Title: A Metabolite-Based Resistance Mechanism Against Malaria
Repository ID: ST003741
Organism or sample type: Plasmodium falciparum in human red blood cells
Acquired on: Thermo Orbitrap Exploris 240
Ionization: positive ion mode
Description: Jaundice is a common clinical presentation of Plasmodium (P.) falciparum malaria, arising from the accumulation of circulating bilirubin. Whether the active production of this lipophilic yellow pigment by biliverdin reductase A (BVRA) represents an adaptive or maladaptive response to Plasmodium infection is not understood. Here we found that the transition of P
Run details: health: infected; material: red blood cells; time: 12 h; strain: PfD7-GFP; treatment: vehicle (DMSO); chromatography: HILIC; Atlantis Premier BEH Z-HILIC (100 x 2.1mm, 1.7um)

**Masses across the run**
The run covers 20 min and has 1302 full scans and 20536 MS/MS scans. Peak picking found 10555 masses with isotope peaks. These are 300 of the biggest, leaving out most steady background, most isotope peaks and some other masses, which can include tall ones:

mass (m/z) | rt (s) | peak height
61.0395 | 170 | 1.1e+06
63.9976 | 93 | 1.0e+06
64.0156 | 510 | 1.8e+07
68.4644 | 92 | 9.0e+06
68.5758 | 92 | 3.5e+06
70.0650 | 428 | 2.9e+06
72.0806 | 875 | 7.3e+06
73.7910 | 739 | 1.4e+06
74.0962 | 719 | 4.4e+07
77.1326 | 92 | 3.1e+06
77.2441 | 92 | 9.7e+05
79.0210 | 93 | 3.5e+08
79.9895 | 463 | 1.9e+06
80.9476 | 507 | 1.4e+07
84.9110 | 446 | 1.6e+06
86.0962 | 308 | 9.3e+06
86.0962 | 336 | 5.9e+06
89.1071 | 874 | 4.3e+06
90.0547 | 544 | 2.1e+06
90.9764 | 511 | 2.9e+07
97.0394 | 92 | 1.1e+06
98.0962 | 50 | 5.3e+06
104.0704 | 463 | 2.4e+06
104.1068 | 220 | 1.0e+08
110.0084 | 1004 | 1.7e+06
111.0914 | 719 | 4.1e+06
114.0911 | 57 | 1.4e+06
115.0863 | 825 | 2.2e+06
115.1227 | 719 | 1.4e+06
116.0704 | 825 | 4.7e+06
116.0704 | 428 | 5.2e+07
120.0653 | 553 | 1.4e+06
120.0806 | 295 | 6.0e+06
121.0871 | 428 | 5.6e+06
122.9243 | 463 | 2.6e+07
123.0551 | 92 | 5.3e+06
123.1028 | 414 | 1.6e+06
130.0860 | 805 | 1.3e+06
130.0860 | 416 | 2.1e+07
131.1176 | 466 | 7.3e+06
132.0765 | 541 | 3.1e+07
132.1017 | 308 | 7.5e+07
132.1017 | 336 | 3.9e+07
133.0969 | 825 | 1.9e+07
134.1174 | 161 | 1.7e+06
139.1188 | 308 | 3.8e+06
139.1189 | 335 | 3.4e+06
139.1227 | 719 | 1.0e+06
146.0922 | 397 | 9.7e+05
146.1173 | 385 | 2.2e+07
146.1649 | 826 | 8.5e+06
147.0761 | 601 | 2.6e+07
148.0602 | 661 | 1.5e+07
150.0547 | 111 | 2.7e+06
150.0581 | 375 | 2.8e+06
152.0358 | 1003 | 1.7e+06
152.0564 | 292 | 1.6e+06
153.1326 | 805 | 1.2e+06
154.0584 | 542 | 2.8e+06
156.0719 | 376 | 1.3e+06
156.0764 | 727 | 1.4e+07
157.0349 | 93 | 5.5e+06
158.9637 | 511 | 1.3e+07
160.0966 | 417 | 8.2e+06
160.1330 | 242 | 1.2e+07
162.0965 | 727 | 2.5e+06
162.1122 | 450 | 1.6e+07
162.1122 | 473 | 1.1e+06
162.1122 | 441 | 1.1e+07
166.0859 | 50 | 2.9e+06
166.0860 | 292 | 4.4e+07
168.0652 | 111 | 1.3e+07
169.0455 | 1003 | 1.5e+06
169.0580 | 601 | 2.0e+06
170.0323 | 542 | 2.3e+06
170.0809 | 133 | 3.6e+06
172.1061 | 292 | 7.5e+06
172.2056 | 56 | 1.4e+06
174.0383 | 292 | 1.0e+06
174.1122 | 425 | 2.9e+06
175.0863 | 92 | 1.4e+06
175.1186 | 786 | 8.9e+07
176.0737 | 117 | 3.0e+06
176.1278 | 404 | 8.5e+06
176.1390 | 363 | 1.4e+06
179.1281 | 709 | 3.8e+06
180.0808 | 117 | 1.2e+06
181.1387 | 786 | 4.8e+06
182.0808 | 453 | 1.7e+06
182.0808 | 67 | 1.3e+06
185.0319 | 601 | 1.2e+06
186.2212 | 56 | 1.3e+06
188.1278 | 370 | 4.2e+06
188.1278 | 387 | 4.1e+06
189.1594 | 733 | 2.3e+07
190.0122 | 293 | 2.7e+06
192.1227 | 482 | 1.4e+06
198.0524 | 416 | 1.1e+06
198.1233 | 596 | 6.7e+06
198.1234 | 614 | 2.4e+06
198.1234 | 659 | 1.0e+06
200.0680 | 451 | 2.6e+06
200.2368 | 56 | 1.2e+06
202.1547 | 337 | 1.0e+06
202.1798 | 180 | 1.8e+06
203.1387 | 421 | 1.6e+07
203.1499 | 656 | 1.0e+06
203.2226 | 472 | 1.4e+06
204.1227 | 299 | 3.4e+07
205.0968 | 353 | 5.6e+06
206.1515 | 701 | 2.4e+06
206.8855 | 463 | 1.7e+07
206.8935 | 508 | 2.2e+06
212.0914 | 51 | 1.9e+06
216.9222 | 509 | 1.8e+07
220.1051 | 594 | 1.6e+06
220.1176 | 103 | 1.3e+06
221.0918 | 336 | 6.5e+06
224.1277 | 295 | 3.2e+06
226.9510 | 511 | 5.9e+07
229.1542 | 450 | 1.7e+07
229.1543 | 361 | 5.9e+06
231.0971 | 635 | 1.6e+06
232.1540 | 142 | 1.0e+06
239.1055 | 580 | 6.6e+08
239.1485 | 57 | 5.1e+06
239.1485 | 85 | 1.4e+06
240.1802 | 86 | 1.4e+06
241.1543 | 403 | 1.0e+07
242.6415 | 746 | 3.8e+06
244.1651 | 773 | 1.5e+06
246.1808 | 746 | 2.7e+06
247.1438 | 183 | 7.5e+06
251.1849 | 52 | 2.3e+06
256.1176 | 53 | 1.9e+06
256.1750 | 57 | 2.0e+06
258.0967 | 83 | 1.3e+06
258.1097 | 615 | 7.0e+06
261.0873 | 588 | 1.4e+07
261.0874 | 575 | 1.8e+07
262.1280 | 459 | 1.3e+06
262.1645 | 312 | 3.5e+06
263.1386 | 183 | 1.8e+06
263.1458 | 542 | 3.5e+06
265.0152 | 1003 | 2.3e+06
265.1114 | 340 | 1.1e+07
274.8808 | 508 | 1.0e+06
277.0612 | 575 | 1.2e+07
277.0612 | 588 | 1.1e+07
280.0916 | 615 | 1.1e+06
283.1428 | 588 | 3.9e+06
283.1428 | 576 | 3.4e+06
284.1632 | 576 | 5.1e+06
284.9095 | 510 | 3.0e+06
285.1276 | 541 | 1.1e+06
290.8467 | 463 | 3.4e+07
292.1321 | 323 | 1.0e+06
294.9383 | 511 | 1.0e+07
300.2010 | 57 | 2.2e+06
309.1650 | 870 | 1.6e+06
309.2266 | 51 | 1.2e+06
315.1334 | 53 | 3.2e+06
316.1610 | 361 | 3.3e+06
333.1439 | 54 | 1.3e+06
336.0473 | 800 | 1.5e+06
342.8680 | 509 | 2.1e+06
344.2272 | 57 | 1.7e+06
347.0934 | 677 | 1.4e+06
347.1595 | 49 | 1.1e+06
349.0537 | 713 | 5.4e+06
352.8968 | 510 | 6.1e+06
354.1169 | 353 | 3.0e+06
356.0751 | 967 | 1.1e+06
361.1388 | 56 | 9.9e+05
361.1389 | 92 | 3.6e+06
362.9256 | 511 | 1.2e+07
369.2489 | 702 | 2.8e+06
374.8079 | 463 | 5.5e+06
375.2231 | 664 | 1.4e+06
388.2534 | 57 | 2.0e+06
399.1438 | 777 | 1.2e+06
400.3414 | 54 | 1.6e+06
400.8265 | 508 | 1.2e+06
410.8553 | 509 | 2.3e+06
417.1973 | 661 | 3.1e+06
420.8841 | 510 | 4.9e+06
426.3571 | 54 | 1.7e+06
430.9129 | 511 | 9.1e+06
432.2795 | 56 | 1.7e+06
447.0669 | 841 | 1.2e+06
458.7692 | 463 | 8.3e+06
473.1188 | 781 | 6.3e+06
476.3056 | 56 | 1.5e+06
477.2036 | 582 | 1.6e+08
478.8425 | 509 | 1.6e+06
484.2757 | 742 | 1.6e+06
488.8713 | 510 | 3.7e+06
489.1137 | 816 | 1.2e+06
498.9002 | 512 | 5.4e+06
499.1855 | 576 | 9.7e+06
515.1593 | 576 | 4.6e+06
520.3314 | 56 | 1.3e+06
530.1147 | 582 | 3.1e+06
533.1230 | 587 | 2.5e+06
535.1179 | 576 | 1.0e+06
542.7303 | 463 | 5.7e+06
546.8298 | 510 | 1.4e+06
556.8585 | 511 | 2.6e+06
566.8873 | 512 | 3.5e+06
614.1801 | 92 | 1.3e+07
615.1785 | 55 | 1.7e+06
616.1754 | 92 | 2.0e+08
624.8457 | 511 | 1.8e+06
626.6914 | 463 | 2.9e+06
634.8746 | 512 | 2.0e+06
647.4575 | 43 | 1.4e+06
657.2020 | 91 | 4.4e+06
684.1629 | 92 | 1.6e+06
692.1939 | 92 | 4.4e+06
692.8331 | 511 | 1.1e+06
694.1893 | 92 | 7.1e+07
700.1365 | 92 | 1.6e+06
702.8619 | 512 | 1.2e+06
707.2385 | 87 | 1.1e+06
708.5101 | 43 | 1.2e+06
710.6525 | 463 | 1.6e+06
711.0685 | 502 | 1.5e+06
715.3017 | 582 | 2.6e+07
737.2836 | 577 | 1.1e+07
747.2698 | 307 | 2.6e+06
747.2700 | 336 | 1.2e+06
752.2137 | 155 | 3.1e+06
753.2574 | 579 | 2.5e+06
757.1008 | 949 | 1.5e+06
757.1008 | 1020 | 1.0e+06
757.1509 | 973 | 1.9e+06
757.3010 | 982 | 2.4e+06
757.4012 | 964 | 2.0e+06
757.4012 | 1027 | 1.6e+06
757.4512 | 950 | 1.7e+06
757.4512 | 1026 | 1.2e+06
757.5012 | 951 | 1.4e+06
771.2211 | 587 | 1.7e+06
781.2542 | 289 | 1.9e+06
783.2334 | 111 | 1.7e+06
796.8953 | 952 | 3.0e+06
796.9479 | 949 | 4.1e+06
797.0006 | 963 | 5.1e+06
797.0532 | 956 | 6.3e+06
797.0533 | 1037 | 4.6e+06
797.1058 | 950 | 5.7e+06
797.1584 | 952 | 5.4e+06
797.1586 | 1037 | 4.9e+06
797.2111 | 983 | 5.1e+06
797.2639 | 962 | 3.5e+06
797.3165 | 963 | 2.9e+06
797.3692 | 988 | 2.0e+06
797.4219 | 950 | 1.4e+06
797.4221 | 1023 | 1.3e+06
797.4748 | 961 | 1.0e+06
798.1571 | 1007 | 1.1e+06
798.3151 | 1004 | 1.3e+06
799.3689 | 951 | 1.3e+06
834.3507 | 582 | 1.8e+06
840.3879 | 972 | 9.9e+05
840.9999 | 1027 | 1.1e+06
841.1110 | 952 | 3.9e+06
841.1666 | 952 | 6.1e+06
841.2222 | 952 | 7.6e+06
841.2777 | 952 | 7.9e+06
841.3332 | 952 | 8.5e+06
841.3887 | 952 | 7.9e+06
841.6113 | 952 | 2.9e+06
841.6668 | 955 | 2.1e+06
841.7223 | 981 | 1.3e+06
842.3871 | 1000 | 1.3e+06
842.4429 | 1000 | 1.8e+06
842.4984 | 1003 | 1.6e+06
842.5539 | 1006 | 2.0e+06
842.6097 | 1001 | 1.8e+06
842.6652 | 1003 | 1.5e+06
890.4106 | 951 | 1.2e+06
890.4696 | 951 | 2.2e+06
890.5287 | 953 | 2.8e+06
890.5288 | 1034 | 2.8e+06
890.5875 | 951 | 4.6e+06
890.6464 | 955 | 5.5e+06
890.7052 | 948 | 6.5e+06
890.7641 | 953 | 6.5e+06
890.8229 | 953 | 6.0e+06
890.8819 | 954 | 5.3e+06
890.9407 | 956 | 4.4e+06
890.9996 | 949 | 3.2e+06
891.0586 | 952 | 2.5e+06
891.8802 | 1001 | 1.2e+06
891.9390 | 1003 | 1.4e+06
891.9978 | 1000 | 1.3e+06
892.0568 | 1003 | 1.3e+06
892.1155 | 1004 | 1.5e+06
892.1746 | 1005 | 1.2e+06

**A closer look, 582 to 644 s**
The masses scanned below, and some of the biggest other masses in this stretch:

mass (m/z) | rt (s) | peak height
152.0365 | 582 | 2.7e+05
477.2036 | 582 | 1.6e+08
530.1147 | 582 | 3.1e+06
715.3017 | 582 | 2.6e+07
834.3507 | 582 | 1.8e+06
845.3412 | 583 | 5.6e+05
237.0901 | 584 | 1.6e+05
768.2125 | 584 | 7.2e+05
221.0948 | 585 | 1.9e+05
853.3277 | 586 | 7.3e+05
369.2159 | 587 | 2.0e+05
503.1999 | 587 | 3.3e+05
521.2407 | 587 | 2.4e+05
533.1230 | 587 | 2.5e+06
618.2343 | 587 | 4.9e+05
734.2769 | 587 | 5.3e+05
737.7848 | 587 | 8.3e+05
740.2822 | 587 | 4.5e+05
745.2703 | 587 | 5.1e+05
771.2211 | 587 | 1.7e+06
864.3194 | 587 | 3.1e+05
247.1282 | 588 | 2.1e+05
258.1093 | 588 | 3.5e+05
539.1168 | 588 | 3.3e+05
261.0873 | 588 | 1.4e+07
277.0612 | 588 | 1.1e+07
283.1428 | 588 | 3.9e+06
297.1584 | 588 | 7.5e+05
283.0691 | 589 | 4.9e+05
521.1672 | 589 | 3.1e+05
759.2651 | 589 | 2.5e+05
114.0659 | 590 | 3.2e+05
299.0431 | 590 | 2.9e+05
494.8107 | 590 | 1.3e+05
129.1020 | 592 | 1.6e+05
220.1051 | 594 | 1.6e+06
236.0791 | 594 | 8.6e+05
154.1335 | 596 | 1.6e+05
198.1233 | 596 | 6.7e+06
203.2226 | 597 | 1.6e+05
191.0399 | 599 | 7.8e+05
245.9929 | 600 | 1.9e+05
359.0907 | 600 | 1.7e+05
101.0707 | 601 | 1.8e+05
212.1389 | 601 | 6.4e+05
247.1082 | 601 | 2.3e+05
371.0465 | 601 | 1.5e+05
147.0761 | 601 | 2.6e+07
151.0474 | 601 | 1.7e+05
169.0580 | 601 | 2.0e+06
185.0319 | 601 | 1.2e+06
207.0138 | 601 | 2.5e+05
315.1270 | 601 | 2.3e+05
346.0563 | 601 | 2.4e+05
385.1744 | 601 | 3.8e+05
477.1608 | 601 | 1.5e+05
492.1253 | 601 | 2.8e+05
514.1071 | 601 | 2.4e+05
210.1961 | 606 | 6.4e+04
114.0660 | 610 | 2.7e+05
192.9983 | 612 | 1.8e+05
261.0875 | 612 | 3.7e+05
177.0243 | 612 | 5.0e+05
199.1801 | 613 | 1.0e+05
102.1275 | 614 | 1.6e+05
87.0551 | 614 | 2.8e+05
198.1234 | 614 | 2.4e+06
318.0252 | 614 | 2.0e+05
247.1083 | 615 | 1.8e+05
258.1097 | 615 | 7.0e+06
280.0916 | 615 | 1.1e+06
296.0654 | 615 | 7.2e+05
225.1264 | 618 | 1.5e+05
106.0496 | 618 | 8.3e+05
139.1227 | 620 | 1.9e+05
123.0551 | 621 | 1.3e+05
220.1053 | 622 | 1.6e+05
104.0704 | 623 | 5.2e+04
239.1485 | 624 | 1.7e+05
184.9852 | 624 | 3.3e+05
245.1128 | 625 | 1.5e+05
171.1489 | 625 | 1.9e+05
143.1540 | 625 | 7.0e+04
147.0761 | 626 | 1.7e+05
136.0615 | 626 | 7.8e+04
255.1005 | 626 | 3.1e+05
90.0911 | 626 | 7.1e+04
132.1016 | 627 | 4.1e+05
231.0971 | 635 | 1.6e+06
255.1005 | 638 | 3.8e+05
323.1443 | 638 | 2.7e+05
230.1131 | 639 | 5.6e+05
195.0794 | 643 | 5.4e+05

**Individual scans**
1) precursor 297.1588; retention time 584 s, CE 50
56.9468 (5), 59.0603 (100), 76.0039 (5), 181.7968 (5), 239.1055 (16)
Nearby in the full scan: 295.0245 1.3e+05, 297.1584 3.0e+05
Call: Best ion formula, uncertain: C18H21N2O2+. A better scan would help confirm this.
Assigned peaks:
  59.0603 C2H7N2+
  239.1055 C16H15O2+

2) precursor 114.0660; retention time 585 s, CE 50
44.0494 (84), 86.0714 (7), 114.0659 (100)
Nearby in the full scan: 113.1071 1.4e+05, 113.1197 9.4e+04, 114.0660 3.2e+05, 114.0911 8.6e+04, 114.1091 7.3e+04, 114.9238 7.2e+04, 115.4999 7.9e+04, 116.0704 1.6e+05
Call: [M+H]+ of C4H7N3O, probably Creatinine, CN1CC(=O)NC1=N.
Structure candidates for C4H7N3O [M+H]+, most likely first:
  Creatinine, CN1CC(=O)NC1=N: 0.85
  something else: 0.15
Assigned peaks:
  44.0494 C2H6N+
  86.0714 C3H8N3+
  114.0659 precursor

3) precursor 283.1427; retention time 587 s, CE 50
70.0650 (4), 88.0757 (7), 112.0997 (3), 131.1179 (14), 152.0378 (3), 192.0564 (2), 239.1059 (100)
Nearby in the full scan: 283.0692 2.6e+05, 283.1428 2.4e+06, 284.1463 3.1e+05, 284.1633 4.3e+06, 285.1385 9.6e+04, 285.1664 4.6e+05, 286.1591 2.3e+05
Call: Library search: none. No confident formula. Fragments with one fitting formula: 131.1179 C6H15N2O+, 88.0757 C4H10NO+.

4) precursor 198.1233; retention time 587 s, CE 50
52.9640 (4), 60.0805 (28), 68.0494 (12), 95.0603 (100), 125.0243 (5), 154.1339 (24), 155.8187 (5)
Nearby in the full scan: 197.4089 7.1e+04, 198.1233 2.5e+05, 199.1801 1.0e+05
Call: [M+H]+ of C9H15N3O2, probably Hercynine, C[N+](C)(C)C(Cc1cnc[nH]1)C(=O)[O-]. Likely class: Carboxylic acids and derivatives.
Structure candidates for C9H15N3O2 [M+H]+, most likely first:
  Hercynine, C[N+](C)(C)C(Cc1cnc[nH]1)C(=O)[O-]: 0.71
  something else: 0.29
Assigned peaks:
  60.0805 C3H10N+ protonated trimethylamine
  68.0494 C4H6N+
  95.0603 C5H7N2+
  154.1339 C8H16N3+

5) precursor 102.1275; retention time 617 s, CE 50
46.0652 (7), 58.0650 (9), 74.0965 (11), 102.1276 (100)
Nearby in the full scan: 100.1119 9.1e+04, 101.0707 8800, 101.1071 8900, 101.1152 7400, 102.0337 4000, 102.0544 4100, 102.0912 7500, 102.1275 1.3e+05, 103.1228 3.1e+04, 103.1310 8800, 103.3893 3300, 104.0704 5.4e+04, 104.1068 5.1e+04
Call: [M+H]+ of C6H15N, probably Triethylamine, CCN(CC)CC. Likely class: Organonitrogen compounds.
Structure candidates for C6H15N [M+H]+, most likely first:
  Triethylamine, CCN(CC)CC: 0.71
  something else: 0.29
Assigned peaks:
  46.0652 C2H8N+
  58.0650 C3H8N+
  74.0965 C4H12N+
  102.1276 precursor

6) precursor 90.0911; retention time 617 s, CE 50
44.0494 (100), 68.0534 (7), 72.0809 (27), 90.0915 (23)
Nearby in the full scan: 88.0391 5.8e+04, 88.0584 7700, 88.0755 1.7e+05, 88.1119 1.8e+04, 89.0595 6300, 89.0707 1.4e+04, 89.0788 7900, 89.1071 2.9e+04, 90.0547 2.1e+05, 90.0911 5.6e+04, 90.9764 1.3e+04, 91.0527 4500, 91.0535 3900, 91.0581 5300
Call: Likely formula C4H11NO ([M+H]+, ion C4H12NO+). The spectrum may be mixed.
Structure candidates for C4H11NO [M+H]+, most likely first:
  Dimethylethanolamine, CN(C)CCO: 0.41
  2-(ethylamino)ethanol, CCNCCO: 0.09
  3-hydroxypropyl(methanidyl)azanium, [CH2-][NH2+]CCCO: 0.03
  something else: 0.47
Assigned peaks:
  44.0494 C2H6N+
  72.0809 C4H10N+
  90.0915 precursor

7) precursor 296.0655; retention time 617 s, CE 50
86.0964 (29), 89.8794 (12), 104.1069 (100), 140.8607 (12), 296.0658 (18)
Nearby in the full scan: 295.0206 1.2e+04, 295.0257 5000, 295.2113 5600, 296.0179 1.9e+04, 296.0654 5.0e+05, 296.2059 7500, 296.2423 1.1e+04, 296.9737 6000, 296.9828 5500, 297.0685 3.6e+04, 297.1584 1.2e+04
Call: Likely Glycero-3-phosphocholine, C[N+](C)(C)CCOP(=O)([O-])OCC(O)CO or a close isomer (C8H20NO6P, [M+K]+).
Structure candidates for C8H20NO6P [M+K]+, most likely first:
  Glycero-3-phosphocholine, C[N+](C)(C)CCOP(=O)([O-])OCC(O)CO: 0.22
  something else: 0.78
Assigned peaks:
  86.0964 C5H12N+
  104.1069 C5H14NO+
  296.0658 precursor

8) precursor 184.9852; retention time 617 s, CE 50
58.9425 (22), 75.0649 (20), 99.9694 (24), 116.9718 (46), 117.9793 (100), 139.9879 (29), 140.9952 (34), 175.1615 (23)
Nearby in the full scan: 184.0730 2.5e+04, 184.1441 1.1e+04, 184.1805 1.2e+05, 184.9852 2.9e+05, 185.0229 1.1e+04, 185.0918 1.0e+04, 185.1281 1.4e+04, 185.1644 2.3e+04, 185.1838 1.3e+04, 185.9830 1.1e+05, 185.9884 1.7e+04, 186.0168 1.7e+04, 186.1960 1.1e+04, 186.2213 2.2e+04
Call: Likely inorganic or metal-containing ion.

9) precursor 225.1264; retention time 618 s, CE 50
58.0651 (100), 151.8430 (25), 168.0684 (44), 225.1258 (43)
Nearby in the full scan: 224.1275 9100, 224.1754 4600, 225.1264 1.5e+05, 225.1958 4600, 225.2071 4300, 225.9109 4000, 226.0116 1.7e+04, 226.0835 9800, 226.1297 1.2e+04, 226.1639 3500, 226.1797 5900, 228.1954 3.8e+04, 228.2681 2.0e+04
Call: Likely formula C8H20N2O3S ([M+H]+, ion C8H21N2O3S+).
Assigned peaks:
  58.0651 C3H8N+
  168.0684 C5H14NO3S+
  225.1258 precursor

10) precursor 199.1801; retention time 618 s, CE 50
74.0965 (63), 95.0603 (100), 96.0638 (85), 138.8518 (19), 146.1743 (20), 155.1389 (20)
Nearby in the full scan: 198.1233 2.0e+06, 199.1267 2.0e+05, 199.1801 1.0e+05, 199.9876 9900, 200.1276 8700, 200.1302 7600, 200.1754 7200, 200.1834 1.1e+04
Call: Likely formula C11H22N2O ([M+H]+, ion C11H23N2O+). A better scan would help confirm this. The spectrum may be mixed.
Structure candidates for C11H22N2O [M+H]+, most likely first:
  3-cyclohexyl-1,1-diethylurea, CCN(CC)C(=O)NC1CCCCC1: 0.10
  something else: 0.90
Assigned peaks:
  74.0965 C4H12N+
  95.0603 C5H7N2+

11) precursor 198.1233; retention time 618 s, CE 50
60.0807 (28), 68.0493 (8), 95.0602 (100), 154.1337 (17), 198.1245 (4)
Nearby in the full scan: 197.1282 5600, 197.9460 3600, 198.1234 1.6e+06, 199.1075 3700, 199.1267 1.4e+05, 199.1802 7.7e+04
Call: [M+H]+ of C9H15N3O2, probably Hercynine, C[N+](C)(C)C(Cc1cnc[nH]1)C(=O)[O-]. Likely class: Carboxylic acids and derivatives.
Structure candidates for C9H15N3O2 [M+H]+, most likely first:
  Hercynine, C[N+](C)(C)C(Cc1cnc[nH]1)C(=O)[O-]: 0.71
  something else: 0.29
Assigned peaks:
  60.0807 C3H10N+ protonated trimethylamine
  68.0493 C4H6N+
  95.0602 C5H7N2+
  154.1337 C8H16N3+
  198.1245 precursor

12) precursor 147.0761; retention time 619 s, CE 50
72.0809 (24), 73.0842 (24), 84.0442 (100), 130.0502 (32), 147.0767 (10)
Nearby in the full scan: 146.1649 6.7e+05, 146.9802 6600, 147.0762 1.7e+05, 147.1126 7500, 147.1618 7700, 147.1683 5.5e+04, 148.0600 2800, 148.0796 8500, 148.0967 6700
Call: [M+H]+ of C5H10N2O3, probably Glutamine, NC(=O)CCC(N)C(=O)O. Likely class: Carboxylic acids and derivatives.
Structure candidates for C5H10N2O3 [M+H]+, most likely first:
  Glutamine, NC(=O)CCC(N)C(=O)O: 0.90
  something else: 0.10
Assigned peaks:
  72.0809 C4H10N+
  84.0442 C4H6NO+
  130.0502 C5H8NO3+
  147.0767 precursor

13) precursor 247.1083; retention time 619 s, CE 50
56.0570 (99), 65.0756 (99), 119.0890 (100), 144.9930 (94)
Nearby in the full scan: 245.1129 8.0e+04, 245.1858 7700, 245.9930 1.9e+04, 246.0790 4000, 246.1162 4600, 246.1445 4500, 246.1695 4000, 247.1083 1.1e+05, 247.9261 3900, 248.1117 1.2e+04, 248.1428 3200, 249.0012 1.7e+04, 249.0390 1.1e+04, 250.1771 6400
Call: The ion is C8H20N2NaO3S+. This ion alone may not settle the call. Some main peaks are unassigned, so the spectrum may be mixed.

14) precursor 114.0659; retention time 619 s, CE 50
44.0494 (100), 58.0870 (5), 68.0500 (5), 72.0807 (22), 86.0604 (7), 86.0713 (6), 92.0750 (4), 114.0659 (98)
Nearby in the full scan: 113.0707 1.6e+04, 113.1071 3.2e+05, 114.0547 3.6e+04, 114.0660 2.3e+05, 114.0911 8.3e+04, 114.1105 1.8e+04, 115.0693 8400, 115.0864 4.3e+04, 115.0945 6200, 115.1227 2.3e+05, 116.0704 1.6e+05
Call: [M+H]+ of C4H7N3O, probably Creatinine, CN1CC(=O)NC1=N. Likely class: Carboxylic acids and derivatives.
Structure candidates for C4H7N3O [M+H]+, most likely first:
  Creatinine, CN1CC(=O)NC1=N: 0.86
  something else: 0.14
Assigned peaks:
  44.0494 C2H6N+
  86.0713 C3H8N3+
  114.0659 precursor

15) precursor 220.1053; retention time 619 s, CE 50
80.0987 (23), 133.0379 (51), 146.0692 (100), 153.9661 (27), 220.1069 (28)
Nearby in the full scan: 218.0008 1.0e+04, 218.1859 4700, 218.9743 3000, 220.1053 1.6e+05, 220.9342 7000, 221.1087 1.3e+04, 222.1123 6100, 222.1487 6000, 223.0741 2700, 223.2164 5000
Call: Best ion formula, uncertain: C9H15N3NaO2+.
Assigned peaks:
  133.0379 C5H6N2NaO+
  146.0692 C6H9N3Na+
  220.1069 precursor

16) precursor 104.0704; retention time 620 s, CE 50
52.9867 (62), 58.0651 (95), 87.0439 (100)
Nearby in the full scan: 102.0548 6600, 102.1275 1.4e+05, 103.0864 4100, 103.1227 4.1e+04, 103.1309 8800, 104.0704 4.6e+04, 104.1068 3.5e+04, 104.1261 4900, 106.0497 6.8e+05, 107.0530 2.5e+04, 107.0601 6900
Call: The ion is C4H10NO2+.
Assigned peaks:
  58.0651 C3H8N+
  87.0439 C4H7O2+

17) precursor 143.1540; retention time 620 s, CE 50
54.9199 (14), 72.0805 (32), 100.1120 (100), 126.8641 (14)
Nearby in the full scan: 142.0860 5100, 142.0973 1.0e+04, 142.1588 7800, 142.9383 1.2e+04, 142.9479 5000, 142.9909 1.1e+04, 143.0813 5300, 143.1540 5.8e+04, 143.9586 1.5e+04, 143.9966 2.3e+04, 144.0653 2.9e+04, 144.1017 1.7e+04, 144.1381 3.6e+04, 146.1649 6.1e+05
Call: Likely formula C8H18N2 ([M+H]+, ion C8H19N2+).
Assigned peaks:
  72.0805 C4H10N+
  100.1120 C6H14N+

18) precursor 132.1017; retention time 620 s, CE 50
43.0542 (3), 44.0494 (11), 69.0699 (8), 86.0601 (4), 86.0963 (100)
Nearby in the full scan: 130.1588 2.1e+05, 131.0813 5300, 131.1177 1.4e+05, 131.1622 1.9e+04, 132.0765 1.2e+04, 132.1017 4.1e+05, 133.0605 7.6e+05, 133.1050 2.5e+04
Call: Likely Leucine, CC(C)CC(N)C(=O)O or a close isomer (C6H13NO2, [M+H]+). Likely class: Carboxylic acids and derivatives.
Assigned peaks:
  44.0494 C2H6N+
  69.0699 C5H9+
  86.0601 C4H8NO+
  86.0963 C5H12N+

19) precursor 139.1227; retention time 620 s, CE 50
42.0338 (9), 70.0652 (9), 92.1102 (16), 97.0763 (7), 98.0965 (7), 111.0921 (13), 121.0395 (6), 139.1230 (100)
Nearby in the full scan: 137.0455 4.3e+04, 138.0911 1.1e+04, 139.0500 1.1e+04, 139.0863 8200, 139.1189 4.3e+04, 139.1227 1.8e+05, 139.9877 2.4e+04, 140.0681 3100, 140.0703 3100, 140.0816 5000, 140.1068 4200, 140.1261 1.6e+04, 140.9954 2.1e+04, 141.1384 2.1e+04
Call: The ion is C8H15N2+.
Assigned peaks:
  42.0338 C2H4N+
  70.0652 C4H8N+
  97.0763 C5H9N2+
  98.0965 C6H12N+
  111.0921 C6H11N2+
  139.1230 precursor

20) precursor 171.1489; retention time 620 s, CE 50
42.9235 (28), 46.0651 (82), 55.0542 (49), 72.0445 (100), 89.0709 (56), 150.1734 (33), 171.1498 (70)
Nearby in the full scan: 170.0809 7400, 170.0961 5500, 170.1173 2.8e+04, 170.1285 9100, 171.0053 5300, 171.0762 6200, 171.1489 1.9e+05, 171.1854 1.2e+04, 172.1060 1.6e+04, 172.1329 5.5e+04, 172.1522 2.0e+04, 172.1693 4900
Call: [M+H]+ of C9H18N2O, probably 3-Cyclohexyl-1,1-dimethylurea, CN(C)C(=O)NC1CCCCC1. Likely class: Organic carbonic acids and derivatives.
Structure candidates for C9H18N2O [M+H]+, most likely first:
  3-Cyclohexyl-1,1-dimethylurea, CN(C)C(=O)NC1CCCCC1: 0.90
  something else: 0.10
Assigned peaks:
  46.0651 C2H8N+
  55.0542 C4H7+
  72.0445 C3H6NO+
  89.0709 C3H9N2O+
  171.1498 precursor

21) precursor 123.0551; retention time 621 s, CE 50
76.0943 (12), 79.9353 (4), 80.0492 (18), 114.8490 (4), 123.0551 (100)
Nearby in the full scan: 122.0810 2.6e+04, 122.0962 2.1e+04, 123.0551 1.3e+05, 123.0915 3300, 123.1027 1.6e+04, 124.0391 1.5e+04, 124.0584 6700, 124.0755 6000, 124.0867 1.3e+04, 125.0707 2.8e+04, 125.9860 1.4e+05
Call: Likely formula C6H6N2O ([M+H]+, ion C6H7N2O+).

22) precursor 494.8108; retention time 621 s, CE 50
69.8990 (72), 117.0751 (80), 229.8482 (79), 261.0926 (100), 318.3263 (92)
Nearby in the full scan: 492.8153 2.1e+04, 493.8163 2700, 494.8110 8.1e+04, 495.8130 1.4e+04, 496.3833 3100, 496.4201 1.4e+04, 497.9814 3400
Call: Likely inorganic or metal-containing ion. A better scan would help confirm this.

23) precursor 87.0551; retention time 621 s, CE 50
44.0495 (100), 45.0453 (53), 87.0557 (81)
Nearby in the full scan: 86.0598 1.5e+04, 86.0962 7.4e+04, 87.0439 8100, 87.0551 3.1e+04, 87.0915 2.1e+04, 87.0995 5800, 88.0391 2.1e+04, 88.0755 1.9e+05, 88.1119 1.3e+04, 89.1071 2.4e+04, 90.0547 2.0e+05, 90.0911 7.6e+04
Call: Likely formula C3H6N2O ([M+H]+, ion C3H7N2O+). A better scan would help confirm this. The spectrum may be mixed.
Structure candidates for C3H6N2O [M+H]+, most likely first:
  4-aminoazetidin-2-one, NC1CC(=O)N1: 0.12
  4-methyl-1,3-diazetidin-2-one, CC1NC(=O)N1: 0.12
  2-Imidazolidinone, O=C1NCCN1: 0.10
  something else: 0.66
Assigned peaks:
  44.0495 C2H6N+
  87.0557 precursor

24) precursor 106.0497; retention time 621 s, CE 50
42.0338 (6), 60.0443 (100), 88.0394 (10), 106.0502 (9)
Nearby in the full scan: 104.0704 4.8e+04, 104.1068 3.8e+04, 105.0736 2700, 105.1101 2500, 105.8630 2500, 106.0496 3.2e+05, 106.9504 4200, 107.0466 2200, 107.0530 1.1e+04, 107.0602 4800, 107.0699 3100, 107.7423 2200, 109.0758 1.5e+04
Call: [M+H]+ of C3H7NO3, probably SERINE, NC(CO)C(=O)O. Likely class: Carboxylic acids and derivatives.
Structure candidates for C3H7NO3 [M+H]+, most likely first:
  SERINE, NC(CO)C(=O)O: 0.85
  something else: 0.15
Assigned peaks:
  42.0338 C2H4N+
  60.0443 C2H6NO+
  88.0394 C3H6NO2+
  106.0502 precursor

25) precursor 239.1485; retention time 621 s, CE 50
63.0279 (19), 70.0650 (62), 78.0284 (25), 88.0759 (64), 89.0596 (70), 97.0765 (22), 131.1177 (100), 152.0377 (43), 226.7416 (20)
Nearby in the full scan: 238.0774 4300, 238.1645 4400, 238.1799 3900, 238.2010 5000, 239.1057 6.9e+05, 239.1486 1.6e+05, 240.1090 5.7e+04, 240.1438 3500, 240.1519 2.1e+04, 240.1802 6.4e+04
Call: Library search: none. No confident formula. Fragments with one fitting formula: 131.1177 C6H15N2O+, 89.0596 C4H9O2+, 88.0759 C4H10NO+, 70.0650 C4H8N+. Possible markers: 89.0596 (polyethylene glycol unit), 70.0650 (proline immonium). The spectrum may be mixed.

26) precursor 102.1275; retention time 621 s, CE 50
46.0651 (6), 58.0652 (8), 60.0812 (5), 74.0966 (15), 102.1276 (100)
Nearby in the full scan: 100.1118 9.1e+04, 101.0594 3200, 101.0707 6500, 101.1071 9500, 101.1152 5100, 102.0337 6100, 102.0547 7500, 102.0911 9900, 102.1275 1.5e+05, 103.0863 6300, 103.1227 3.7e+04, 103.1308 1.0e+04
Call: [M+H]+ of C6H15N, probably Triethylamine, CCN(CC)CC. Likely class: Organonitrogen compounds.
Structure candidates for C6H15N [M+H]+, most likely first:
  Triethylamine, CCN(CC)CC: 0.71
  something else: 0.29
Assigned peaks:
  46.0651 C2H8N+
  58.0652 C3H8N+
  60.0812 C3H10N+
  74.0966 C4H12N+
  102.1276 precursor

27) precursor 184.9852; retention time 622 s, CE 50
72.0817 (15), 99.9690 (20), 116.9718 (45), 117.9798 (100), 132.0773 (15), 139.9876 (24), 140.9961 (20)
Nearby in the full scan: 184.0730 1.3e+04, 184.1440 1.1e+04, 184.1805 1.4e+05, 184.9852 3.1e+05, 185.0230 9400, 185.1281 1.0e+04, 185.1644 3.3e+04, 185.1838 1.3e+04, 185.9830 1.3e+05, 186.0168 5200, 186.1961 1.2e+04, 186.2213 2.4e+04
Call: Likely inorganic or metal-containing ion.

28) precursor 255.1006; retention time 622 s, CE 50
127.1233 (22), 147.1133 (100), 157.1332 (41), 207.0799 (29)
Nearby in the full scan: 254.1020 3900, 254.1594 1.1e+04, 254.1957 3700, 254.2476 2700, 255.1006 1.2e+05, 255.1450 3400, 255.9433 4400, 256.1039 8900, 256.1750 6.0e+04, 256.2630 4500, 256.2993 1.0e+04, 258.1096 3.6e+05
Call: Best ion formula, uncertain: C8H19N2O5S+.
Assigned peaks:
  127.1233 C7H15N2+
  147.1133 C6H15N2O2+
  157.1332 C8H17N2O+
  207.0799 C7H15N2O3S+

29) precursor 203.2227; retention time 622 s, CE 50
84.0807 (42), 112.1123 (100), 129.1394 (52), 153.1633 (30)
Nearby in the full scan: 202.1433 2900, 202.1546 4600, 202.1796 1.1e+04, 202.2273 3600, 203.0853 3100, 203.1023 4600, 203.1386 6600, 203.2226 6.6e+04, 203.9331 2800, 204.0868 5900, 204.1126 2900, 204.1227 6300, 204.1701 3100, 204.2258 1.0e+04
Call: Likely formula C10H26N4 ([M+H]+, ion C10H27N4+). Some main peaks are unassigned, so the spectrum may be mixed.

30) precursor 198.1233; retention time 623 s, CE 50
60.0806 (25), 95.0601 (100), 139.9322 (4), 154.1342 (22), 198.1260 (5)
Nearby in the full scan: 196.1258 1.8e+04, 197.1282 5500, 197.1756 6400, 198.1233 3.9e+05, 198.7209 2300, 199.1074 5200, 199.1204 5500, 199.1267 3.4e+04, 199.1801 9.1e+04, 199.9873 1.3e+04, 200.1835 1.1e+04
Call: [M+H]+ of C9H15N3O2, probably Hercynine, C[N+](C)(C)C(Cc1cnc[nH]1)C(=O)[O-].
Structure candidates for C9H15N3O2 [M+H]+, most likely first:
  Hercynine, C[N+](C)(C)C(Cc1cnc[nH]1)C(=O)[O-]: 0.71
  something else: 0.29
Assigned peaks:
  60.0806 C3H10N+ protonated trimethylamine
  95.0601 C5H7N2+
  154.1342 C8H16N3+

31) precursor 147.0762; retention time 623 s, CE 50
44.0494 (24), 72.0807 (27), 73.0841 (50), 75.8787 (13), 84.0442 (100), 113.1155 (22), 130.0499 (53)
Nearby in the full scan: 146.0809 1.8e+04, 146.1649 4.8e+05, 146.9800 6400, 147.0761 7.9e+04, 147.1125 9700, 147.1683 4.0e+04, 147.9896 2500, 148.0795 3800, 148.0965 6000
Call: [M+H]+ of C5H10N2O3, probably Glutamine, NC(=O)CCC(N)C(=O)O. Likely class: Carboxylic acids and derivatives.
Structure candidates for C5H10N2O3 [M+H]+, most likely first:
  Glutamine, NC(=O)CCC(N)C(=O)O: 0.88
  something else: 0.12
Assigned peaks:
  44.0494 C2H6N+
  72.0807 C4H10N+
  84.0442 C4H6NO+
  130.0499 C5H8NO3+

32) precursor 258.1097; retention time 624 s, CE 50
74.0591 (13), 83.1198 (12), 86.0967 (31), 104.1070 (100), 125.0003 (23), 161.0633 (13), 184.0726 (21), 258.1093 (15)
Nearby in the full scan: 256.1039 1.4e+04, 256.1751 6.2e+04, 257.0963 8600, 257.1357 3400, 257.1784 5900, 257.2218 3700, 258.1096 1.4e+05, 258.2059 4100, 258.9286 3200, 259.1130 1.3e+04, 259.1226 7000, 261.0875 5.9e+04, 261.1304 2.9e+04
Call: Comes out with scan 7, and the two masses fit one molecule, C8H20NO6P, as [M+K]+ there and [M+H]+ here. Without that clue: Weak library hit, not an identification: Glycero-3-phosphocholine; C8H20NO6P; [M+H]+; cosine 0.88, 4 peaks. Tentative formulas, best first: C8H21NO6P+, score 0.73. Under C8H21NO6P+: fragments: 184.0726 C5H15NO4P+, 125.0003 C2H6O4P+, 104.1070 C5H14NO+, 86.0967 C5H12N+, 74.0591 C3H8NO+.

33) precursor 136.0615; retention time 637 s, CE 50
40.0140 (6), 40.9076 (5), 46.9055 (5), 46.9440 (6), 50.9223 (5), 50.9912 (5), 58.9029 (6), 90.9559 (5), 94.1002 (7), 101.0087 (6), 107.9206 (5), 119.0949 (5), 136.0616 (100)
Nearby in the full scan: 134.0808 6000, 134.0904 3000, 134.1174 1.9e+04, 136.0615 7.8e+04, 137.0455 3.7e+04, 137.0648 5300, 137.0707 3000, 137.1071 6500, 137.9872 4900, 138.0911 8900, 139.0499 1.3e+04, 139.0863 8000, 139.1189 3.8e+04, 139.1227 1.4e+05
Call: The ion is C5H6N5+. A better scan would help confirm this.

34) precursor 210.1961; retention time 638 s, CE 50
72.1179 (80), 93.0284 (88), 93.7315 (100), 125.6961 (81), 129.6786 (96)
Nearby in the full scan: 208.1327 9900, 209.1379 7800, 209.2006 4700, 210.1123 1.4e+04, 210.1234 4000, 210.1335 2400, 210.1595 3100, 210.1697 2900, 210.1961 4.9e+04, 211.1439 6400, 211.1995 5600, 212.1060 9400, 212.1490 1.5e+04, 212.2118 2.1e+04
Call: Best ion formula, uncertain: C12H24N3+. A better scan would help confirm this. Some main peaks are unassigned, so the spectrum may be mixed.

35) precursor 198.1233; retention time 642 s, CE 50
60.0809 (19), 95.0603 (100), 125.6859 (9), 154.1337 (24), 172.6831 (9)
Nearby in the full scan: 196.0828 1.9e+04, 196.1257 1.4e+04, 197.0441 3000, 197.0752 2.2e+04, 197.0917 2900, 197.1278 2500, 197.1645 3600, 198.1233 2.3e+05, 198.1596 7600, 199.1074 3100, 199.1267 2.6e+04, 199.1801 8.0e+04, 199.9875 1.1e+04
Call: [M+H]+ of C9H15N3O2, probably Hercynine, C[N+](C)(C)C(Cc1cnc[nH]1)C(=O)[O-]. Likely class: Carboxylic acids and derivatives.
Structure candidates for C9H15N3O2 [M+H]+, most likely first:
  Hercynine, C[N+](C)(C)C(Cc1cnc[nH]1)C(=O)[O-]: 0.71
  something else: 0.29
Assigned peaks:
  60.0809 C3H10N+ protonated trimethylamine
  95.0603 C5H7N2+
  154.1337 C8H16N3+

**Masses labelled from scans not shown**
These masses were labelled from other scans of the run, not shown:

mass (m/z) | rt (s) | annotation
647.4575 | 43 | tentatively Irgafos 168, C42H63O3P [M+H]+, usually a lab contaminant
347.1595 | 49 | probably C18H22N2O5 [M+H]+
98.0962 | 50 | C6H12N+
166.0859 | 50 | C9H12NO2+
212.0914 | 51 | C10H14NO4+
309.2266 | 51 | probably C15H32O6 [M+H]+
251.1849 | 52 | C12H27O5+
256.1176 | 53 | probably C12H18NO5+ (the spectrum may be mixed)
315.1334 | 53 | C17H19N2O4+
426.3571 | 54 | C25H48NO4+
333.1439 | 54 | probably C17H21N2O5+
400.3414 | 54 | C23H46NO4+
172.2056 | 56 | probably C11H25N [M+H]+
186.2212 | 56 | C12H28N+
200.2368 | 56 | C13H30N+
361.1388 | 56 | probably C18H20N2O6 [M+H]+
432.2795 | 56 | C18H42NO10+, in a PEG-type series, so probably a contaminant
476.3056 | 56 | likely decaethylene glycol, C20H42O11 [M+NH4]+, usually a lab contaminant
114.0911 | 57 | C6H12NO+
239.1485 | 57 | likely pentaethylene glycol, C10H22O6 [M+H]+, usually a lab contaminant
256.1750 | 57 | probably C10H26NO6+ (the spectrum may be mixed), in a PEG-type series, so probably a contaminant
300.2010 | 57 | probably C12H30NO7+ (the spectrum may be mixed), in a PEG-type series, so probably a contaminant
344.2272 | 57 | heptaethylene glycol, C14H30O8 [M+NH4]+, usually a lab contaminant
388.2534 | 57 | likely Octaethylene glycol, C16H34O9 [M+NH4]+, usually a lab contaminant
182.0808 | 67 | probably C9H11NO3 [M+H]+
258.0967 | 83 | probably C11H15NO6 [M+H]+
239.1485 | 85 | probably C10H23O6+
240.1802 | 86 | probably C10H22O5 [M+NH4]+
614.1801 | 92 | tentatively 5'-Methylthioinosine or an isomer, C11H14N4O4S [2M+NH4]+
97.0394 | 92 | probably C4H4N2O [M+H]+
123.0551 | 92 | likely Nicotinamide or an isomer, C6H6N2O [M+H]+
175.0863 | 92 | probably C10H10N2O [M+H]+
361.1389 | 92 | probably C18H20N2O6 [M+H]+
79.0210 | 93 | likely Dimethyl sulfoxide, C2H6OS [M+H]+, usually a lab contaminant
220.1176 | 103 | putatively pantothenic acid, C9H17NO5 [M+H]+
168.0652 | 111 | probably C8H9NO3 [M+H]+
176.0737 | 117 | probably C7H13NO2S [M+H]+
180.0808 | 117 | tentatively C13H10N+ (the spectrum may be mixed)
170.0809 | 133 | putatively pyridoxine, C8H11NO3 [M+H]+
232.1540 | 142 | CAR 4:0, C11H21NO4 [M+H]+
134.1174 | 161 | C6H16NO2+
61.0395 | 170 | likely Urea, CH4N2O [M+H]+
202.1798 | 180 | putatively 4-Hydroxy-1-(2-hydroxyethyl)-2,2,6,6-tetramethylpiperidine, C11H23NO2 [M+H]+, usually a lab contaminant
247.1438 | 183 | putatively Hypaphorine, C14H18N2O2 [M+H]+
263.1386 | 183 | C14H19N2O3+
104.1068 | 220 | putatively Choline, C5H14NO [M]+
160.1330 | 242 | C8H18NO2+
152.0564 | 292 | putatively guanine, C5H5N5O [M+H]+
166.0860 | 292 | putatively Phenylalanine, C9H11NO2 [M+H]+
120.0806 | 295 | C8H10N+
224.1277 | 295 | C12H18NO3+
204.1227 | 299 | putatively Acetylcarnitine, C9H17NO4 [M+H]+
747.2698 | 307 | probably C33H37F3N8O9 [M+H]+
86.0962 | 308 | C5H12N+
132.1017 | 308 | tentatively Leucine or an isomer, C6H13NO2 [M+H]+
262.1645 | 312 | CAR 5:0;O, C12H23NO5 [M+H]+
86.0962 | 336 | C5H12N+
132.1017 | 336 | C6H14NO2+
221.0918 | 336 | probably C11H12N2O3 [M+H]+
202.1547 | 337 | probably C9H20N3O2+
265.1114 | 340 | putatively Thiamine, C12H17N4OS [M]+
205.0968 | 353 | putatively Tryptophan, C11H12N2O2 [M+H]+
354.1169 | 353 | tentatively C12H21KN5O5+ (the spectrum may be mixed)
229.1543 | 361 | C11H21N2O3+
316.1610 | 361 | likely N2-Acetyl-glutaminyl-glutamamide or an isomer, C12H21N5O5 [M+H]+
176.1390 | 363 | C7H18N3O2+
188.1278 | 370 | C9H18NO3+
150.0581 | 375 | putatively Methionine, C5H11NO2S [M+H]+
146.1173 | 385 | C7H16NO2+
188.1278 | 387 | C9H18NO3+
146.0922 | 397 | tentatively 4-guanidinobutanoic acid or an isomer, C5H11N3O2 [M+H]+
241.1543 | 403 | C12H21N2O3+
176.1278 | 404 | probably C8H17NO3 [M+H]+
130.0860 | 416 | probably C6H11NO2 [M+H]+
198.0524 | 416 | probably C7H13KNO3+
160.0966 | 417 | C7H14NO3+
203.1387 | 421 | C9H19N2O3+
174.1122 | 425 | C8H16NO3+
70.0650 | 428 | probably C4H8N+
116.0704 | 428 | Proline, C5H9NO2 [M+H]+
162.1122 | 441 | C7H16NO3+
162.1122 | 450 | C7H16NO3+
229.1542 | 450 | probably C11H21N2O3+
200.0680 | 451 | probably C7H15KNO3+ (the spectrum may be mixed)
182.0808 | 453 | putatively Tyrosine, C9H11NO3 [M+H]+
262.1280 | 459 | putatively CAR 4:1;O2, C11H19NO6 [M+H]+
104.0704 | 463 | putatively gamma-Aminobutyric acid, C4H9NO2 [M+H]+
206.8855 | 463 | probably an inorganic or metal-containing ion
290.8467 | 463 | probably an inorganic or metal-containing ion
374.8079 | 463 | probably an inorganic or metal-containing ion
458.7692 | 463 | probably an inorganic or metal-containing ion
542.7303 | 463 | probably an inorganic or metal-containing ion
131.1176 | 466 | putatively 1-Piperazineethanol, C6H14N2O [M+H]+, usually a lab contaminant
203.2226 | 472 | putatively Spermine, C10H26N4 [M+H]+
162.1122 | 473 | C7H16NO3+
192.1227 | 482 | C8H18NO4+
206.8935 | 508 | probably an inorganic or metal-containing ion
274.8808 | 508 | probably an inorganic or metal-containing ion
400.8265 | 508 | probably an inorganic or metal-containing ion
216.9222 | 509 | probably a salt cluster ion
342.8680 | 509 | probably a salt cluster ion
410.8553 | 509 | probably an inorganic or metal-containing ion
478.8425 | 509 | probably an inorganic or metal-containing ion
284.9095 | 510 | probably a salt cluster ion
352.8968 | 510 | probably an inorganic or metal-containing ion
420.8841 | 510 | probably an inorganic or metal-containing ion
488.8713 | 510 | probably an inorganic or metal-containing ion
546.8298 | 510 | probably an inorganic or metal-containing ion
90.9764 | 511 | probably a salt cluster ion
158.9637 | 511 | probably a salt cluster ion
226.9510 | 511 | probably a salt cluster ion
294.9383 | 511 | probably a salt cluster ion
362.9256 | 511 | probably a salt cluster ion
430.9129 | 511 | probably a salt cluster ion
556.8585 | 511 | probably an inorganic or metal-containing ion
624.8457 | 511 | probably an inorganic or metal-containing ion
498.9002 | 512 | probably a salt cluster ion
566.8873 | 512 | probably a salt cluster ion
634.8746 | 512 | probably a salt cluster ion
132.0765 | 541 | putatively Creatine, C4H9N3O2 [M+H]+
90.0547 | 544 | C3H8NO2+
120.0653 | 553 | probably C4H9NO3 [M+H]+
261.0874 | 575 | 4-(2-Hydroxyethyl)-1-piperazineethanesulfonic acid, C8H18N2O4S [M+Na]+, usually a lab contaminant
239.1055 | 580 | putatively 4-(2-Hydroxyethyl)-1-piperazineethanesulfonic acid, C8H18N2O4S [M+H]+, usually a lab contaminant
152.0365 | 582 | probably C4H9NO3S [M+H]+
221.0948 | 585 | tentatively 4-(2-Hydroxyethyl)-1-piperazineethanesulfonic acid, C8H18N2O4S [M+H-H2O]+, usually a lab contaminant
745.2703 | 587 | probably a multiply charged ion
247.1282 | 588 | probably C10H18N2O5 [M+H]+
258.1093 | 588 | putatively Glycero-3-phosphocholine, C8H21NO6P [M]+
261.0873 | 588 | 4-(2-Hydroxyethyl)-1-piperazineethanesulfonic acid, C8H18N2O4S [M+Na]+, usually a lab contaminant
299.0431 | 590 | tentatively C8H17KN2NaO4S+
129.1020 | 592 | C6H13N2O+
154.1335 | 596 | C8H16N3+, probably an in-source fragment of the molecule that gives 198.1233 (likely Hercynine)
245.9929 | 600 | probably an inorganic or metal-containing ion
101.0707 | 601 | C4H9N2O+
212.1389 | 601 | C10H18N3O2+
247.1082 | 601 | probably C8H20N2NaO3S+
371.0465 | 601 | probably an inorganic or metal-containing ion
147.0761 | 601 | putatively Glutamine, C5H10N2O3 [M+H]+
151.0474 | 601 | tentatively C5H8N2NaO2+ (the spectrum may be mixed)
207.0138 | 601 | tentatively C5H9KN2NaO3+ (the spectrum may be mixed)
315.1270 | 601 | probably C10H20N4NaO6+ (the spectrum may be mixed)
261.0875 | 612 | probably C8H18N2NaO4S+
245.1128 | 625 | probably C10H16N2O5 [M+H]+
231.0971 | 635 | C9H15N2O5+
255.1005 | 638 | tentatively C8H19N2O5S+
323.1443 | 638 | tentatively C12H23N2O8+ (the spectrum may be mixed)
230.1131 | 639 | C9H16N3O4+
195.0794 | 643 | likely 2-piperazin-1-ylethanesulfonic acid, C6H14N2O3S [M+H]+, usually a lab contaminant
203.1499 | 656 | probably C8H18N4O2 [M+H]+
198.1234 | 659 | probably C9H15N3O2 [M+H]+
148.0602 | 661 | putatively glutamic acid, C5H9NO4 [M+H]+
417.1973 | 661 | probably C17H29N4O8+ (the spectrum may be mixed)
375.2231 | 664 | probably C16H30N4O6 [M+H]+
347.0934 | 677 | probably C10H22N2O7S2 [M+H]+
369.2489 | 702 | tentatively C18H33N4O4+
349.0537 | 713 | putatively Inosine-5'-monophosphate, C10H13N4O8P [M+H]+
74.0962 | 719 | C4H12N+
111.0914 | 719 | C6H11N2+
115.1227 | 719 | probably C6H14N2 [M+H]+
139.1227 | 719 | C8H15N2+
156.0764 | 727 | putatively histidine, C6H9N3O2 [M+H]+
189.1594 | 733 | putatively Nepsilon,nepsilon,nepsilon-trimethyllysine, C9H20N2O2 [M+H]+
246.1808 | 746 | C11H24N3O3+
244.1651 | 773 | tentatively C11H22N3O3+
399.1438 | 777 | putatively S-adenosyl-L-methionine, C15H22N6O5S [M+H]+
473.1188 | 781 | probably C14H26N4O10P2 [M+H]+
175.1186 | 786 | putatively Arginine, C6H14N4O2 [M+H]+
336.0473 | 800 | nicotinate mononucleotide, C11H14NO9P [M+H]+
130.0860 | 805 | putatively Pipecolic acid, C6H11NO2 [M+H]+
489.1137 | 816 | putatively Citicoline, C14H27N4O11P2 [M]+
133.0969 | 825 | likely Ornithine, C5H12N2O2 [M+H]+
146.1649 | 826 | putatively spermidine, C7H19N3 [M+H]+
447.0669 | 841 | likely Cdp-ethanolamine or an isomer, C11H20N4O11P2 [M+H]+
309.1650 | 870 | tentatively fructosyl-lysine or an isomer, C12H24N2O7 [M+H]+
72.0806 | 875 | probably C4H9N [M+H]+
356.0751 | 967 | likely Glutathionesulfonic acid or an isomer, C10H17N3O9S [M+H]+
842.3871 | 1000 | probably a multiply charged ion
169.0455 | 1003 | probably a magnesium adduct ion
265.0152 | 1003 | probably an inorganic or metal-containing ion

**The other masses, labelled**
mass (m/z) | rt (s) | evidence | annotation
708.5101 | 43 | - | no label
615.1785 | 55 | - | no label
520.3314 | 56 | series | probably an ethoxylated polymer, one of a series 44.026 Da apart in neutral mass
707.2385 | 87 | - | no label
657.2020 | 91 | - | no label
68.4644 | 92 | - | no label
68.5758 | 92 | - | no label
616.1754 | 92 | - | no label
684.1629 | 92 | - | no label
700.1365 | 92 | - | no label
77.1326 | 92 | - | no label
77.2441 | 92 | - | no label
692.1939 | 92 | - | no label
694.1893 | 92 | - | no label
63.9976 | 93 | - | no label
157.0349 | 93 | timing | probably [2M+H]+ of the molecule that gives 79.0210 (likely Dimethyl sulfoxide), usually a lab contaminant
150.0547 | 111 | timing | probably [M+H-H2O]+ of the molecule that gives 168.0652 (C8H9NO3)
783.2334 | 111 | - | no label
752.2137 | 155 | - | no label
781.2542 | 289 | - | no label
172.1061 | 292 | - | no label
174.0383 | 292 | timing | probably [M+Na]+ of the molecule that gives 152.0564 (putatively guanine)
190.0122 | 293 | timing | probably [M+K]+ of the molecule that gives 152.0564 (putatively guanine)
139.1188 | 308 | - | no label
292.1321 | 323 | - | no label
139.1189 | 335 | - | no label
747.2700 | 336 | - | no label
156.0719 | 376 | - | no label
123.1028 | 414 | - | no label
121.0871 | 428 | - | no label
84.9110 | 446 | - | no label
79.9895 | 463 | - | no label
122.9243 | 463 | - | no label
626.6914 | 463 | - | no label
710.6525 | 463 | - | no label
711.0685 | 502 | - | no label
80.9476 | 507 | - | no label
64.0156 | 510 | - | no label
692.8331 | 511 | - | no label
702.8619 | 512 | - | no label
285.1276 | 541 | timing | probably [2M+Na]+ of the molecule that gives 132.0765 (putatively Creatine)
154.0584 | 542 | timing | probably [M+Na]+ of the molecule that gives 132.0765 (putatively Creatine)
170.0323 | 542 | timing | probably [M+K]+ of the molecule that gives 132.0765 (putatively Creatine)
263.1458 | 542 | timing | probably [2M+H]+ of the molecule that gives 132.0765 (putatively Creatine)
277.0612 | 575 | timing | probably [M+K]+ of the molecule that gives 261.0874 (C8H18N2O4S), usually a lab contaminant
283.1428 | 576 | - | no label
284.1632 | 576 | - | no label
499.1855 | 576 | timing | probably [2M+Na]+ of the molecule that gives 261.0874 (C8H18N2O4S), usually a lab contaminant
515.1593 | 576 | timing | probably [2M+K]+ of the molecule that gives 261.0874 (C8H18N2O4S), usually a lab contaminant
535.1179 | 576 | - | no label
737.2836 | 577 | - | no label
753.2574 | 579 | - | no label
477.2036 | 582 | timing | probably [2M+H]+ of the molecule that gives 239.1055 (C8H18N2O4S), usually a lab contaminant
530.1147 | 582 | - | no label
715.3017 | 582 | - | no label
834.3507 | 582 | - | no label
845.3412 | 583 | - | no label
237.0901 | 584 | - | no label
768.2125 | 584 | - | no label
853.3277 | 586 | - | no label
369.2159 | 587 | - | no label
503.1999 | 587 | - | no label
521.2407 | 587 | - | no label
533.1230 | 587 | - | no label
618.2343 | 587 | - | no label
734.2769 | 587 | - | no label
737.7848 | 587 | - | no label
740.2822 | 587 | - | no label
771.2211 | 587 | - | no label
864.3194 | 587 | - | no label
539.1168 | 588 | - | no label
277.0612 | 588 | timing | probably [M+K]+ of the molecule that gives 261.0873 (C8H18N2O4S), usually a lab contaminant
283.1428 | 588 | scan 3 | no label
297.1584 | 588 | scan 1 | tentatively C18H21N2O2+
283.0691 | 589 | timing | probably [M+2Na-H]+ of the molecule that gives 261.0873 (C8H18N2O4S), usually a lab contaminant
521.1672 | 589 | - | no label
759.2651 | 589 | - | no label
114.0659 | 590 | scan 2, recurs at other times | likely Creatinine, C4H7N3O [M+H]+ (perhaps background, or a peak's tail)
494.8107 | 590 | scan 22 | probably an inorganic or metal-containing ion
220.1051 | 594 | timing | probably [M+Na]+ of the molecule that gives 198.1233 (likely Hercynine)
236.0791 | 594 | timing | probably [M+K]+ of the molecule that gives 198.1233 (likely Hercynine)
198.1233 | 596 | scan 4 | likely Hercynine, C9H15N3O2 [M+H]+
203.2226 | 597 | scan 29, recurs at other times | probably C10H26N4 [M+H]+ (the spectrum may be mixed) (perhaps background, or a peak's tail)
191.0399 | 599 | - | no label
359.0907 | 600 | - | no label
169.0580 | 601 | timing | probably [M+Na]+ of the molecule that gives 147.0761 (putatively Glutamine)
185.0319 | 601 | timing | probably [M+K]+ of the molecule that gives 147.0761 (putatively Glutamine)
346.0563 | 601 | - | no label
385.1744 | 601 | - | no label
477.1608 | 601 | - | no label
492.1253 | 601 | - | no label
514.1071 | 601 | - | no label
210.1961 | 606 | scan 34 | tentatively C12H24N3+ (the spectrum may be mixed)
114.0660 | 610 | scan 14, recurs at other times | likely Creatinine, C4H7N3O [M+H]+ (perhaps background, or a peak's tail)
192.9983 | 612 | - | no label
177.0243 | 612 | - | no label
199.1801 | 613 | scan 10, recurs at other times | probably C11H22N2O [M+H]+ (the spectrum may be mixed) (perhaps background, or a peak's tail)
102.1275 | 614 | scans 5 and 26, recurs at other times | likely Triethylamine, C6H15N [M+H]+, usually a lab contaminant (perhaps background, or a peak's tail)
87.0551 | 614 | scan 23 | probably C3H6N2O [M+H]+ (the spectrum may be mixed)
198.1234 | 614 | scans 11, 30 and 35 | likely Hercynine, C9H15N3O2 [M+H]+
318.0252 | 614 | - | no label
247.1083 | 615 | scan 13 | probably C8H20N2NaO3S+ (the spectrum may be mixed)
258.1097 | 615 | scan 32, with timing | probably [M+H]+ of the molecule that gives 296.0654 (likely Glycero-3-phosphocholine or an isomer)
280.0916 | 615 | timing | probably [M+Na]+ of the molecule that gives 296.0654 (likely Glycero-3-phosphocholine or an isomer)
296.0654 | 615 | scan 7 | likely Glycero-3-phosphocholine or an isomer, C8H20NO6P [M+K]+
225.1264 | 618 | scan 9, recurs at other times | probably C8H20N2O3S [M+H]+ (perhaps background, or a peak's tail)
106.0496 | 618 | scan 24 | likely SERINE, C3H7NO3 [M+H]+
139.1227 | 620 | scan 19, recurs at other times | C8H15N2+ (perhaps background, or a peak's tail)
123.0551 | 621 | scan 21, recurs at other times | probably C6H6N2O [M+H]+ (perhaps background, or a peak's tail)
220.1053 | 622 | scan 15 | tentatively C9H15N3NaO2+
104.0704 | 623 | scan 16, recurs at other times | C4H10NO2+ (perhaps background, or a peak's tail)
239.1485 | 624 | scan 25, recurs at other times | no label (perhaps background, or a peak's tail)
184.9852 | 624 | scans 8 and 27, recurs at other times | probably an inorganic or metal-containing ion (perhaps background, or a peak's tail)
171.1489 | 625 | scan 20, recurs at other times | likely 3-Cyclohexyl-1,1-dimethylurea, C9H18N2O [M+H]+ (perhaps background, or a peak's tail)
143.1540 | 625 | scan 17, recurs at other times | probably C8H18N2 [M+H]+ (perhaps background, or a peak's tail)
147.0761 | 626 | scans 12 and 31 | likely Glutamine, C5H10N2O3 [M+H]+
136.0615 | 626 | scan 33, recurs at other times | probably C5H6N5+ (perhaps background, or a peak's tail)
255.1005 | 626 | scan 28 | tentatively C8H19N2O5S+
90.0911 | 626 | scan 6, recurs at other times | probably C4H11NO [M+H]+ (the spectrum may be mixed) (perhaps background, or a peak's tail)
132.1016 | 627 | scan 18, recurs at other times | likely Leucine or an isomer, C6H13NO2 [M+H]+ (perhaps background, or a peak's tail)
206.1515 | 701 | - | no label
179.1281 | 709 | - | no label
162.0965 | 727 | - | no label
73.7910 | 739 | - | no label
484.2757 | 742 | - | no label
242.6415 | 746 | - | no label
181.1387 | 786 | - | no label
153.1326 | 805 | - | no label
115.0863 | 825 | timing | probably [M+H-H2O]+ of the molecule that gives 133.0969 (likely Ornithine)
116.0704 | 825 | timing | probably [M+H-NH3]+ of the molecule that gives 133.0969 (likely Ornithine)
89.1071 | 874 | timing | probably [M+NH4]+ of the molecule that gives 72.0806 (C4H9N)
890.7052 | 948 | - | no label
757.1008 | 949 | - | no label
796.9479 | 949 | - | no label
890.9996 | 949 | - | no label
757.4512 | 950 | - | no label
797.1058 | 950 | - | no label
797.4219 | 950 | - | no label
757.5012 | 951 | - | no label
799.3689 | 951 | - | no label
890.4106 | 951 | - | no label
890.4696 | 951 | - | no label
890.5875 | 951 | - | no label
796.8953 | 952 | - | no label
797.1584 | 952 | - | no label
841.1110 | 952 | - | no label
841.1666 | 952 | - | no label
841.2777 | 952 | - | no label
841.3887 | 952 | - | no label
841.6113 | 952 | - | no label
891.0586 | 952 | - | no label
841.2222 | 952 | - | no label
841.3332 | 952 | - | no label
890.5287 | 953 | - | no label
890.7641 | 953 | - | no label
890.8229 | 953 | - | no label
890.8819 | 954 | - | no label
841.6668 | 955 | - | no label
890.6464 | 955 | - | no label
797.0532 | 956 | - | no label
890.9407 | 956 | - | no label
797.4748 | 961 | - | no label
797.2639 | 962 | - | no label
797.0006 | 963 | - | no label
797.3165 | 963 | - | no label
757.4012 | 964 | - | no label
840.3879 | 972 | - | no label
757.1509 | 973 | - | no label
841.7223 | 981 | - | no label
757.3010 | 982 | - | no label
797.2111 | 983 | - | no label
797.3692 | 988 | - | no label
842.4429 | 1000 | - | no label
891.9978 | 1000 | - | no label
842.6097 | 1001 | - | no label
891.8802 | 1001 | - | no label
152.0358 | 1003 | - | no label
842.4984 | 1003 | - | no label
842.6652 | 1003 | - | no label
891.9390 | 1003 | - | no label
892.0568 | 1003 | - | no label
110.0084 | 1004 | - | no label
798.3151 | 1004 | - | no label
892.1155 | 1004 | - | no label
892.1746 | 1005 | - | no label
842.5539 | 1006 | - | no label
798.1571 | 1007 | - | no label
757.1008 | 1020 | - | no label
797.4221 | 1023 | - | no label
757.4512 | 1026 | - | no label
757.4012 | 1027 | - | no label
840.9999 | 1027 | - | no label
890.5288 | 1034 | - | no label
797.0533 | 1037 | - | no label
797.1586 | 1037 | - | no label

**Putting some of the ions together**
- At 93 s, 2 masses probably come from one molecule, likely Dimethyl sulfoxide (C2H6OS), usually a lab contaminant: 79.0210 [M+H]+ and 157.0349 [2M+H]+.
- At 111 s, 2 masses probably come from one molecule, C8H9NO3: 168.0652 [M+H]+ and 150.0547 [M+H-H2O]+.
- At 292 s, 3 masses probably come from one molecule, putatively guanine (C5H5N5O): 152.0564 [M+H]+, 174.0383 [M+Na]+ and 190.0122 [M+K]+.
- At 541 s, 5 masses probably come from one molecule, putatively Creatine (C4H9N3O2): 132.0765 [M+H]+, 154.0584 [M+Na]+, 170.0323 [M+K]+, 263.1458 [2M+H]+ and 285.1276 [2M+Na]+.
- At 575 s, 4 masses probably come from one molecule, 4-(2-Hydroxyethyl)-1-piperazineethanesulfonic acid (C8H18N2O4S), usually a lab contaminant: 261.0874 [M+Na]+, 277.0612 [M+K]+, 499.1855 [2M+Na]+ and 515.1593 [2M+K]+.
- At 580 s, 2 masses probably come from one molecule, putatively 4-(2-Hydroxyethyl)-1-piperazineethanesulfonic acid (C8H18N2O4S), usually a lab contaminant: 239.1055 [M+H]+ and 477.2036 [2M+H]+.
- At 588 s, 3 masses probably come from one molecule, 4-(2-Hydroxyethyl)-1-piperazineethanesulfonic acid (C8H18N2O4S), usually a lab contaminant: 261.0873 [M+Na]+, 277.0612 [M+K]+ and 283.0691 [M+2Na-H]+.
- At 596 s, 4 masses probably come from one molecule, likely Hercynine (C9H15N3O2): 198.1233 [M+H]+, 220.1051 [M+Na]+, 236.0791 [M+K]+ and 154.1335 fragment.
- At 601 s, 3 masses probably come from one molecule, putatively Glutamine (C5H10N2O3): 147.0761 [M+H]+, 169.0580 [M+Na]+ and 185.0319 [M+K]+.
- At 615 s, 3 masses probably come from one molecule, likely Glycero-3-phosphocholine or an isomer (C8H20NO6P): 296.0654 [M+K]+, 258.1097 [M+H]+ and 280.0916 [M+Na]+.
- At 825 s, 3 masses probably come from one molecule, likely Ornithine (C5H12N2O2): 133.0969 [M+H]+, 115.0863 [M+H-H2O]+ and 116.0704 [M+H-NH3]+.
- At 875 s, 2 masses probably come from one molecule, C4H9N: 72.0806 [M+H]+ and 89.1071 [M+NH4]+.